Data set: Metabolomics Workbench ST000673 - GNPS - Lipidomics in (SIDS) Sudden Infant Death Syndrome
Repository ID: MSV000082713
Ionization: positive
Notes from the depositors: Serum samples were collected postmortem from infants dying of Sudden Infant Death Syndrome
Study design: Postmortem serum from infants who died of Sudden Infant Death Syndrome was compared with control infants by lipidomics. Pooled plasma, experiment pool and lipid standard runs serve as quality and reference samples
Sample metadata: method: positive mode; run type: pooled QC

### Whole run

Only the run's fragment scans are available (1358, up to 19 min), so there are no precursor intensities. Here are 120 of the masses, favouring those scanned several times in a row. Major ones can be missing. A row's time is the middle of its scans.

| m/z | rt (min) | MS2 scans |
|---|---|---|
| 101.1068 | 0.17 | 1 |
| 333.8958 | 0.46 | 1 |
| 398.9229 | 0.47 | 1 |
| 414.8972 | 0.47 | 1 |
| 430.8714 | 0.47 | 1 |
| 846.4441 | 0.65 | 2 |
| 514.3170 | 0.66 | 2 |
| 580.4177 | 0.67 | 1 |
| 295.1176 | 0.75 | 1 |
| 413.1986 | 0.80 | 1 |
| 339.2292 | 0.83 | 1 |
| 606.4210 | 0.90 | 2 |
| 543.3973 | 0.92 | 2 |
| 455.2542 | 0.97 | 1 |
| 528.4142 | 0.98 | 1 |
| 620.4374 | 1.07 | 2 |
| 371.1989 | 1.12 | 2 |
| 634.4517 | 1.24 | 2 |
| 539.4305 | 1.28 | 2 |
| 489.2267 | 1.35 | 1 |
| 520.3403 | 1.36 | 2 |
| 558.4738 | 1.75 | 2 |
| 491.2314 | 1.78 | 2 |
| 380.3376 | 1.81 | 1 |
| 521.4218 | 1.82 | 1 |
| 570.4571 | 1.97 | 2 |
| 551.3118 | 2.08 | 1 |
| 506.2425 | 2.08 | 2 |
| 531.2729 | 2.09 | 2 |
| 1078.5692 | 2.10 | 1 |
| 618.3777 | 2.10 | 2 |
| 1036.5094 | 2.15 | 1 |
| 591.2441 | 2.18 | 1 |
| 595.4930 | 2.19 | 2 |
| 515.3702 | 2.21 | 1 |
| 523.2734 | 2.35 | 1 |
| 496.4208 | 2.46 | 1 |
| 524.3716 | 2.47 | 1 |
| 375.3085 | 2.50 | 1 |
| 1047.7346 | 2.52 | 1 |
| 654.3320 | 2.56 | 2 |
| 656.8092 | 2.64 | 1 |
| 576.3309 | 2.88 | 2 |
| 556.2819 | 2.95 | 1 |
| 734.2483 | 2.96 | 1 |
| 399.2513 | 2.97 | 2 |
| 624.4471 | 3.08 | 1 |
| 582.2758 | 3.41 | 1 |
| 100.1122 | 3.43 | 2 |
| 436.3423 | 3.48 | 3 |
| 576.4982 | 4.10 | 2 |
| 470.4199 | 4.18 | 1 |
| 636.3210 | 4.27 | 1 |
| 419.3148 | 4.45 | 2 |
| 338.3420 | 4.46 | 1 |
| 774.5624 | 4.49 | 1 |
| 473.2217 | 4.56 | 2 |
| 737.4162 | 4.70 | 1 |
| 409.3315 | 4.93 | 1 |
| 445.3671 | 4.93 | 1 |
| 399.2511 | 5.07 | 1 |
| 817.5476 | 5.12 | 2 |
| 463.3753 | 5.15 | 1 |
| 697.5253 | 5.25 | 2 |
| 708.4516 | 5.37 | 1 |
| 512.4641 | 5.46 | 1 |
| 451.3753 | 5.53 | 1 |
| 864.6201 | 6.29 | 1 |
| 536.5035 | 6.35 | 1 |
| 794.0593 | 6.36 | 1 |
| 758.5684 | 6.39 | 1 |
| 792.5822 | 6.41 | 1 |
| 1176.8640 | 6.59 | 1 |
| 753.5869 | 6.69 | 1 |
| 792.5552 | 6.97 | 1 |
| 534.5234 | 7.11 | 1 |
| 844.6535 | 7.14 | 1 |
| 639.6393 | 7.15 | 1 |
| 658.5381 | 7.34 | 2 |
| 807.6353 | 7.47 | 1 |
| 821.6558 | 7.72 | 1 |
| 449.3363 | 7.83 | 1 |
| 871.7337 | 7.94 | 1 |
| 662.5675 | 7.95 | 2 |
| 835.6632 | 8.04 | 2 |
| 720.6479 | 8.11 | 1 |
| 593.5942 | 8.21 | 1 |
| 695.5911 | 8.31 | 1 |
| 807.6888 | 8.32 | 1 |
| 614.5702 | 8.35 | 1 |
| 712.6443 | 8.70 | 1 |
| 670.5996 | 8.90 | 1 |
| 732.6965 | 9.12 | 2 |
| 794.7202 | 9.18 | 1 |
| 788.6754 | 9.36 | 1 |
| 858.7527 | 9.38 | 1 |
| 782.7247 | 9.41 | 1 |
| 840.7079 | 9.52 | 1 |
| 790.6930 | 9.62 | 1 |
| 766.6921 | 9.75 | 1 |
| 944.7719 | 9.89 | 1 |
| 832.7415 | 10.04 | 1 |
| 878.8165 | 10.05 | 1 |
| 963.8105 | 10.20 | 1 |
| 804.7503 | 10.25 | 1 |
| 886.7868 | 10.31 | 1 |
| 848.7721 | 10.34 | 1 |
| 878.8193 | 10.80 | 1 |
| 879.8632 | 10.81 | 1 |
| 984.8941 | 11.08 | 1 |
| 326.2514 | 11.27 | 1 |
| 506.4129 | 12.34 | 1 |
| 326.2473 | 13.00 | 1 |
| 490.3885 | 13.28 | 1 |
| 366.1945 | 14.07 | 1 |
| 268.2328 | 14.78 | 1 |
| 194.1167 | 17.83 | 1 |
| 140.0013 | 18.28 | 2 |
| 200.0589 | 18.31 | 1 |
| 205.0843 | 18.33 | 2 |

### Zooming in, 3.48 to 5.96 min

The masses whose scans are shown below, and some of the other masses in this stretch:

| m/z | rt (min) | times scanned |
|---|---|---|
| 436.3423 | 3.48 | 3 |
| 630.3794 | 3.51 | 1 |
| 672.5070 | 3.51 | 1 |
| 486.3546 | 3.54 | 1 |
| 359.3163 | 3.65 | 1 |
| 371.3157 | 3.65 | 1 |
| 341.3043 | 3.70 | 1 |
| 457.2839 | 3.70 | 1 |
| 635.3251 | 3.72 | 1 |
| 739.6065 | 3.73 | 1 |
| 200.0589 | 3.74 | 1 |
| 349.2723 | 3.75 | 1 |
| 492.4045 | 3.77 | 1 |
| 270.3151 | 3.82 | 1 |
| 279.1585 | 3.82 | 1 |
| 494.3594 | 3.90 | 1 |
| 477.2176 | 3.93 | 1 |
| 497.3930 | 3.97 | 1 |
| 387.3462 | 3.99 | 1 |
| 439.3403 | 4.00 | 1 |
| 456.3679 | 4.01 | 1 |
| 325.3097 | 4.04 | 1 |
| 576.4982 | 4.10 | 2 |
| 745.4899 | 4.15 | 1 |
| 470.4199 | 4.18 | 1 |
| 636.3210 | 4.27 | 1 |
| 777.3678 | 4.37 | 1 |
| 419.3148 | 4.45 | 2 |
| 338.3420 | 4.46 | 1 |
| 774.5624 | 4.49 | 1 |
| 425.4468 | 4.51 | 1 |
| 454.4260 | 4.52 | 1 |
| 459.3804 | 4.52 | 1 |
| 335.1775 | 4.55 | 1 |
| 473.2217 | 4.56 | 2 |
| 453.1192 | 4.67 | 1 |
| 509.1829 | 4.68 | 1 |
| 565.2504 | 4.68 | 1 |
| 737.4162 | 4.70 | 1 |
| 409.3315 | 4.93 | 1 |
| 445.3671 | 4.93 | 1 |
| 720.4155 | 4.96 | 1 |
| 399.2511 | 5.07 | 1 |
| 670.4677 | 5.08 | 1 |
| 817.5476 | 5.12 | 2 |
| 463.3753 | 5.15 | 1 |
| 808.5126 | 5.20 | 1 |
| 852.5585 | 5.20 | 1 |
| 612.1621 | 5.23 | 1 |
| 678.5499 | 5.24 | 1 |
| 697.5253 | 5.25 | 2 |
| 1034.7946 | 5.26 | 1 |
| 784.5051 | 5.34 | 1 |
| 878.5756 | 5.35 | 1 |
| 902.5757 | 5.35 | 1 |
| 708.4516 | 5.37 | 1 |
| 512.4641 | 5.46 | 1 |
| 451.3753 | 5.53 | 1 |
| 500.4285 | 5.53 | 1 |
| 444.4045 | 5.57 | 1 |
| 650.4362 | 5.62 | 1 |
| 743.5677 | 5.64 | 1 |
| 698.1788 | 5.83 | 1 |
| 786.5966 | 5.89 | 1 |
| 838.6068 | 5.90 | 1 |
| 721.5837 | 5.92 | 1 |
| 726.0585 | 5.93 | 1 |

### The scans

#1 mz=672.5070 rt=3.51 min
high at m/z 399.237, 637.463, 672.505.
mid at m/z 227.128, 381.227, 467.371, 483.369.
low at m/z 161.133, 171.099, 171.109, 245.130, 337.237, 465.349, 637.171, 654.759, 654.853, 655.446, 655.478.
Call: The ion is C37H70NO9+. Confidence 0.98. Likely class: Glycerolipids.
Peaks:
  227.128 = C12H19O4+
  399.237 = C21H35O7+
  467.371 = C28H51O5+
  483.369 = C28H51O6+
  655.478 = C37H67O9+
  672.505 = C37H70NO9+ (precursor)

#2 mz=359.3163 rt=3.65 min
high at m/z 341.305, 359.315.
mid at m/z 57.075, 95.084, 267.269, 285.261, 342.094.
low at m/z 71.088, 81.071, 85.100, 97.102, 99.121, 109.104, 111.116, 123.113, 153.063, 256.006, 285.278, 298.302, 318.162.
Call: Tentatively the lipid MG 18:0 (C21H42O4, [M+H]+). This scan alone may not settle the call. Confidence 0.60.
Peaks:
  81.071 = C6H9+
  267.269 = C18H35O+
  285.278 = C18H37O2+
  341.305 = C21H41O3+
  359.315 = C21H43O4+ (precursor)

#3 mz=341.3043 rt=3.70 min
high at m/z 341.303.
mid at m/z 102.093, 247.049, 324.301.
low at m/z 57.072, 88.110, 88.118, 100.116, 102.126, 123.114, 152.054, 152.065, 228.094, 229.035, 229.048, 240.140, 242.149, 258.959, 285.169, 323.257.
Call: Tentative composition C21H41O3+. This ion alone may not settle the call.

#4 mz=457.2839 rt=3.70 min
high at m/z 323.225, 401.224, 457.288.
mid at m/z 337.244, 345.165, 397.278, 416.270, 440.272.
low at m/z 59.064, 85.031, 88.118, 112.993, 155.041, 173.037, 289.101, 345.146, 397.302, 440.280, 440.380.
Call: Tentative composition C28H42O3P+. This scan alone may not settle the call.

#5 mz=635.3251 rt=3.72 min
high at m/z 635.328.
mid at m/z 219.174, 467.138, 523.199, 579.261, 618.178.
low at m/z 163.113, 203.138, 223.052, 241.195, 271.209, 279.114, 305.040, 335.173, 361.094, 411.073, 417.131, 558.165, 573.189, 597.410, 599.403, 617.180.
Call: Neutral losses: C4H8 to 579.261. By mass alone: 163.113 C11H15O+.

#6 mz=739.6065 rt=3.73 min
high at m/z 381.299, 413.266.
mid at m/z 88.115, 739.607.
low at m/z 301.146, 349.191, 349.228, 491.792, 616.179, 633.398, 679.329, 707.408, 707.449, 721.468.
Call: Appears at about the same time as scan 2, and the two masses fit one molecule, C21H42O4, as [M+H]+ there and [2M+Na]+ here. So this ion is probably C42H84NaO8+.

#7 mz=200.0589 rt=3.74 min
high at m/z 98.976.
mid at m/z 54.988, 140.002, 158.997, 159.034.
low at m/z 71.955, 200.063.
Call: Probably not a sample metabolite as such: calcium adduct ion, CaC7H14NO3+. Confidence 0.58.

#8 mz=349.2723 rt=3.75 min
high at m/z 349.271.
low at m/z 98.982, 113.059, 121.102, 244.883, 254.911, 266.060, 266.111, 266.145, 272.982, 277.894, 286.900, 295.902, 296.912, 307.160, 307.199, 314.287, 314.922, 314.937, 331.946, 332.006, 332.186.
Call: By mass alone: 121.102 C9H13+.

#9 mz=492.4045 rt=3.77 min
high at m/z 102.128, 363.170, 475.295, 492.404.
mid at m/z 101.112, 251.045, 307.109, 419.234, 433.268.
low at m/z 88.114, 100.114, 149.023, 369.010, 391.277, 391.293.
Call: Tentative composition C30H54NO4+. This spectrum alone may not be enough to confirm it.

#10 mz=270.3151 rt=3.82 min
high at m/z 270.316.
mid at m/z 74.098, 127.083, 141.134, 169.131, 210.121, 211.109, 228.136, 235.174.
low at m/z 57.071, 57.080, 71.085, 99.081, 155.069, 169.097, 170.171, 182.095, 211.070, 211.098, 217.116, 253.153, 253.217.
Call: Tentative composition C18H40N+.

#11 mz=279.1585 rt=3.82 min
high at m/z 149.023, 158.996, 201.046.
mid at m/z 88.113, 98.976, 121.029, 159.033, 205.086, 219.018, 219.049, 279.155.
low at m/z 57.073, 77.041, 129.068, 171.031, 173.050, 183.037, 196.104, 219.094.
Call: Probably not a sample metabolite as such: calcium adduct ion, CaC10H27N2O4+. Confidence 0.73.

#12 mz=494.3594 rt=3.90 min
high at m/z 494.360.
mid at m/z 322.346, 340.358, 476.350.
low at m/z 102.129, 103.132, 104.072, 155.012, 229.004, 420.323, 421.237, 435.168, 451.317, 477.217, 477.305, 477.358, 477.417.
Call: Likely the lipid LPE O-20:1 (C25H52NO6P, [M+H]+). Confidence 0.89.
Peaks:
  102.129 = C6H16N+
  322.346 = C22H44N+
  340.358 = C22H46NO+
  420.323 = C22H47NO4P+
  451.317 = C23H48O6P+
  476.350 = C25H51NO5P+
  494.360 = C25H53NO6P+ (precursor)

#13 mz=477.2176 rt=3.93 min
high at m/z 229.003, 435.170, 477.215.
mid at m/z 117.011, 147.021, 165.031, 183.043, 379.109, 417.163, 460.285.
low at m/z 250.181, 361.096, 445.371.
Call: Tentative composition C22H39O7P2+. Confidence 0.74. Likely class: Benzene and substituted derivatives.
Peaks:
  147.021 = C5H8O3P+
  165.031 = C5H10O4P+
  229.003 = C5H11O6P2+
  361.096 = C15H23O6P2+
  379.109 = C15H25O7P2+
  435.170 = C19H33O7P2+
  477.215 = C22H39O7P2+ (precursor)

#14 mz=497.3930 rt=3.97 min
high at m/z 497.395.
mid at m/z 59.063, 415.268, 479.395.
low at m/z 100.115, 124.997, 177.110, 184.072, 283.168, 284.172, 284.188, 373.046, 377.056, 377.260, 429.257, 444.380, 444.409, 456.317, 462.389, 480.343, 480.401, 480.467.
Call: Tentative composition C28H53N2O5+. This ion alone may not settle the call.

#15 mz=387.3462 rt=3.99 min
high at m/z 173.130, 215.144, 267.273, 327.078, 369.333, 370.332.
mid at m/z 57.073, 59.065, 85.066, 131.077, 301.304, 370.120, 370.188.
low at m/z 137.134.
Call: The ion is C23H47O4+. This scan alone may not settle the call.

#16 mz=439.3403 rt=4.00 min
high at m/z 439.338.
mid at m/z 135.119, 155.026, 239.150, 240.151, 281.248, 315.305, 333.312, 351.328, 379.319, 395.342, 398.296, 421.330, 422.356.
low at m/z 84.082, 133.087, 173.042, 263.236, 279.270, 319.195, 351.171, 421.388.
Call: Neutral losses: H2O to 421.330, C2H4O2 to 379.319.

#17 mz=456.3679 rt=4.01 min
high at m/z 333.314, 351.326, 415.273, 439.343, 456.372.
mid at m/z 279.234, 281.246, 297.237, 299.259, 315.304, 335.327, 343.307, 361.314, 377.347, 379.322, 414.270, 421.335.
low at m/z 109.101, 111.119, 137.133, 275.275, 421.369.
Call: Likely formula C26H46O5 ([M+NH4]+, ion C26H50NO5+). Confidence 0.88.
Peaks:
  109.101 = C8H13+
  137.133 = C10H17+
  279.234 = C18H31O2+
  299.259 = C18H35O3+
  315.304 = C23H39+
  351.326 = C23H43O2+
  379.322 = C24H43O3+
  439.343 = C26H47O5+
  456.372 = C26H50NO5+ (precursor)
Chance of each structure for C26H46O5 [M+NH4]+:
  0.23 CCCCCCCCCCCCCCCCCC=C1CC(CO)(COC(C)=O)OC1=O
  0.77 other

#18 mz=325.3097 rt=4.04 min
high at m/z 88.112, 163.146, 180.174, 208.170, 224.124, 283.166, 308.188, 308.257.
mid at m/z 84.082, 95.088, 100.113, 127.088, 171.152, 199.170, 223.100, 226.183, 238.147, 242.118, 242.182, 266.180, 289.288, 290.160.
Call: By mass alone: 100.113 C6H14N+, 88.112 C5H14N+, 84.082 C5H10N+.

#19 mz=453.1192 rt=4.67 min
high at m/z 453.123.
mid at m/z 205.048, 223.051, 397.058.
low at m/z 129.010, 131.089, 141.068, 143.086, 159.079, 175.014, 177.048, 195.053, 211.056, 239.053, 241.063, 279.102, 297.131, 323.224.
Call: Neutral losses: C4H8 to 397.058. By mass alone: 143.086 C11H11+.

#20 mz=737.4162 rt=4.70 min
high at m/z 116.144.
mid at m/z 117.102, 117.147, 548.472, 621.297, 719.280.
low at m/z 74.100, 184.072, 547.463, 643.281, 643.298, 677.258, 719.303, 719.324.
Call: By mass alone: 117.102 C5H13N2O+, 116.144 C7H18N+.

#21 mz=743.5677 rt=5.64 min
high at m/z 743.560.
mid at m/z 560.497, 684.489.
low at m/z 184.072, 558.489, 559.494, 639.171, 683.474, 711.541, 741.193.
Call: Formula candidates: C41H80N2O7P+, score 0.11.

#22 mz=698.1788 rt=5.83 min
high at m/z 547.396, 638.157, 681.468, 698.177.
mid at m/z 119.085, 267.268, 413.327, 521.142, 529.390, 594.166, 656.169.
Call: Neutral losses: C2H4O2 to 638.157. By mass alone: 119.085 C9H11+.

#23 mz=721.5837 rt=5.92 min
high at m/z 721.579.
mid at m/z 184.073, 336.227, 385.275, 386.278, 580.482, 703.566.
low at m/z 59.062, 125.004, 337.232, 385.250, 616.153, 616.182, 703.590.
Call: Formula candidates: C39H82N2O7P+, score 0.10.

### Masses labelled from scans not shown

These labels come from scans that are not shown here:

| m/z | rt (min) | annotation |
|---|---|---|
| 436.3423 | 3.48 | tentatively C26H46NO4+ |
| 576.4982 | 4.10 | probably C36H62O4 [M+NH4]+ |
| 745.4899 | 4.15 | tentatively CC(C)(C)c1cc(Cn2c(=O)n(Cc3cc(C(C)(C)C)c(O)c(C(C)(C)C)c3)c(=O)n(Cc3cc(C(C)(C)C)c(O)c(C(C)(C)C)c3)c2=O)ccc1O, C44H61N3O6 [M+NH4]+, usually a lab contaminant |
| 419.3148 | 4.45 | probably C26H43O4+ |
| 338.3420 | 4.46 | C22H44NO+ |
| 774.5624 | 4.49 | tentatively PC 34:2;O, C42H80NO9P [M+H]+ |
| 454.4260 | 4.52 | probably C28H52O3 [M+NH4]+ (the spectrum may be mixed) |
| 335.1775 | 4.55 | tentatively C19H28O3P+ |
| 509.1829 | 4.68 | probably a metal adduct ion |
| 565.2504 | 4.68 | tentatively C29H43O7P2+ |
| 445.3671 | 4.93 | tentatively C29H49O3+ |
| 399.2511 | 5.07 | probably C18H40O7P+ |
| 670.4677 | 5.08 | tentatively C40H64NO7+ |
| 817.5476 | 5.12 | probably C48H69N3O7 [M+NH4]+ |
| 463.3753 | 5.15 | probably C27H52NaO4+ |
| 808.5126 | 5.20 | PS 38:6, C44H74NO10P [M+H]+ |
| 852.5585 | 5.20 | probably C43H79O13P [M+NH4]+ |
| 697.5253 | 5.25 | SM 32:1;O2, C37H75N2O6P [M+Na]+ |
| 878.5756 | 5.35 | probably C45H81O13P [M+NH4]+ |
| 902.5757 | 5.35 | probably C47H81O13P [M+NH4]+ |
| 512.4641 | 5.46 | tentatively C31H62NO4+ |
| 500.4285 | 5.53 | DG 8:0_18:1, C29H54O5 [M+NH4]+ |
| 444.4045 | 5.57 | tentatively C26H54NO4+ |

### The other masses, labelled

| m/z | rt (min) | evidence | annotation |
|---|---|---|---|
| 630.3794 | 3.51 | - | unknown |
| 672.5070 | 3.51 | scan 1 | C37H70NO9+ |
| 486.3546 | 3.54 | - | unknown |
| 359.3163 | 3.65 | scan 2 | tentatively MG 18:0, C21H42O4 [M+H]+ |
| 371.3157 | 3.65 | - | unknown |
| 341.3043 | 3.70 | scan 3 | tentatively C21H41O3+ |
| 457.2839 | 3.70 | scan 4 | tentatively C28H42O3P+ |
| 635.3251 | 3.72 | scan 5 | unknown |
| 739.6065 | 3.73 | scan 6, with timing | probably [2M+Na]+ of the molecule that gives 359.3163 (tentatively MG 18:0) |
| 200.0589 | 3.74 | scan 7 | probably a calcium adduct ion |
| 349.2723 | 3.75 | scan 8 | unknown |
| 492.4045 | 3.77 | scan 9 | tentatively C30H54NO4+ |
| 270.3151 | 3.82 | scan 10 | tentatively C18H40N+ |
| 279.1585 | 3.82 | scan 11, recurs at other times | probably a calcium adduct ion (perhaps background, or a peak's tail) |
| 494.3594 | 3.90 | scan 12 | likely LPE O-20:1, C25H52NO6P [M+H]+ |
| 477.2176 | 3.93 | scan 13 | tentatively C22H39O7P2+ |
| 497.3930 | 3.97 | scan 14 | tentatively C28H53N2O5+ |
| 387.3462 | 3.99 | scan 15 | probably C23H47O4+ |
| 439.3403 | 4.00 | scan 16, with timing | probably [M+H]+ of the molecule that gives 456.3679 (C26H46O5) |
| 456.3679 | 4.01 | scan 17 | probably C26H46O5 [M+NH4]+ |
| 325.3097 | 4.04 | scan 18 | unknown |
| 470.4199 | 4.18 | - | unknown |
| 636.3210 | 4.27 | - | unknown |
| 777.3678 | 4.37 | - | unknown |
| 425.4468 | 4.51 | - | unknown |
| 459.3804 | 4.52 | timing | probably [M+Na]+ of the molecule that gives 454.4260 (C28H52O3) |
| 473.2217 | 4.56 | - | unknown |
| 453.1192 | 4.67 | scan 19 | unknown |
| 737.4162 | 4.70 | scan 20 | unknown |
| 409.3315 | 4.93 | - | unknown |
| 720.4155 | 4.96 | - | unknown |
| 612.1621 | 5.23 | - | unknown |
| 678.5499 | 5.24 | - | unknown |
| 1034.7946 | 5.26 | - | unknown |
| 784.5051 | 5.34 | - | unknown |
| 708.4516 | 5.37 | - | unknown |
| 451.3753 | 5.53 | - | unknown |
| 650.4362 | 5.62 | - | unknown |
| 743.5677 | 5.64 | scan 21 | unknown |
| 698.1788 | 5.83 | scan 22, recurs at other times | unknown (perhaps background, or a peak's tail) |
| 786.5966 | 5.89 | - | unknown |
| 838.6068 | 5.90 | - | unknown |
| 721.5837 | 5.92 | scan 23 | unknown |
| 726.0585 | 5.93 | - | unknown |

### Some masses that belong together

- At 3.65 min, 2 masses probably come from one molecule, tentatively MG 18:0 (C21H42O4): 359.3163 [M+H]+ and 739.6065 [2M+Na]+.
- At 4.01 min, 2 masses probably come from one molecule, C26H46O5: 456.3679 [M+NH4]+ and 439.3403 [M+H]+.
- At 4.52 min, 2 masses probably come from one molecule, C28H52O3: 454.4260 [M+NH4]+ and 459.3804 [M+Na]+.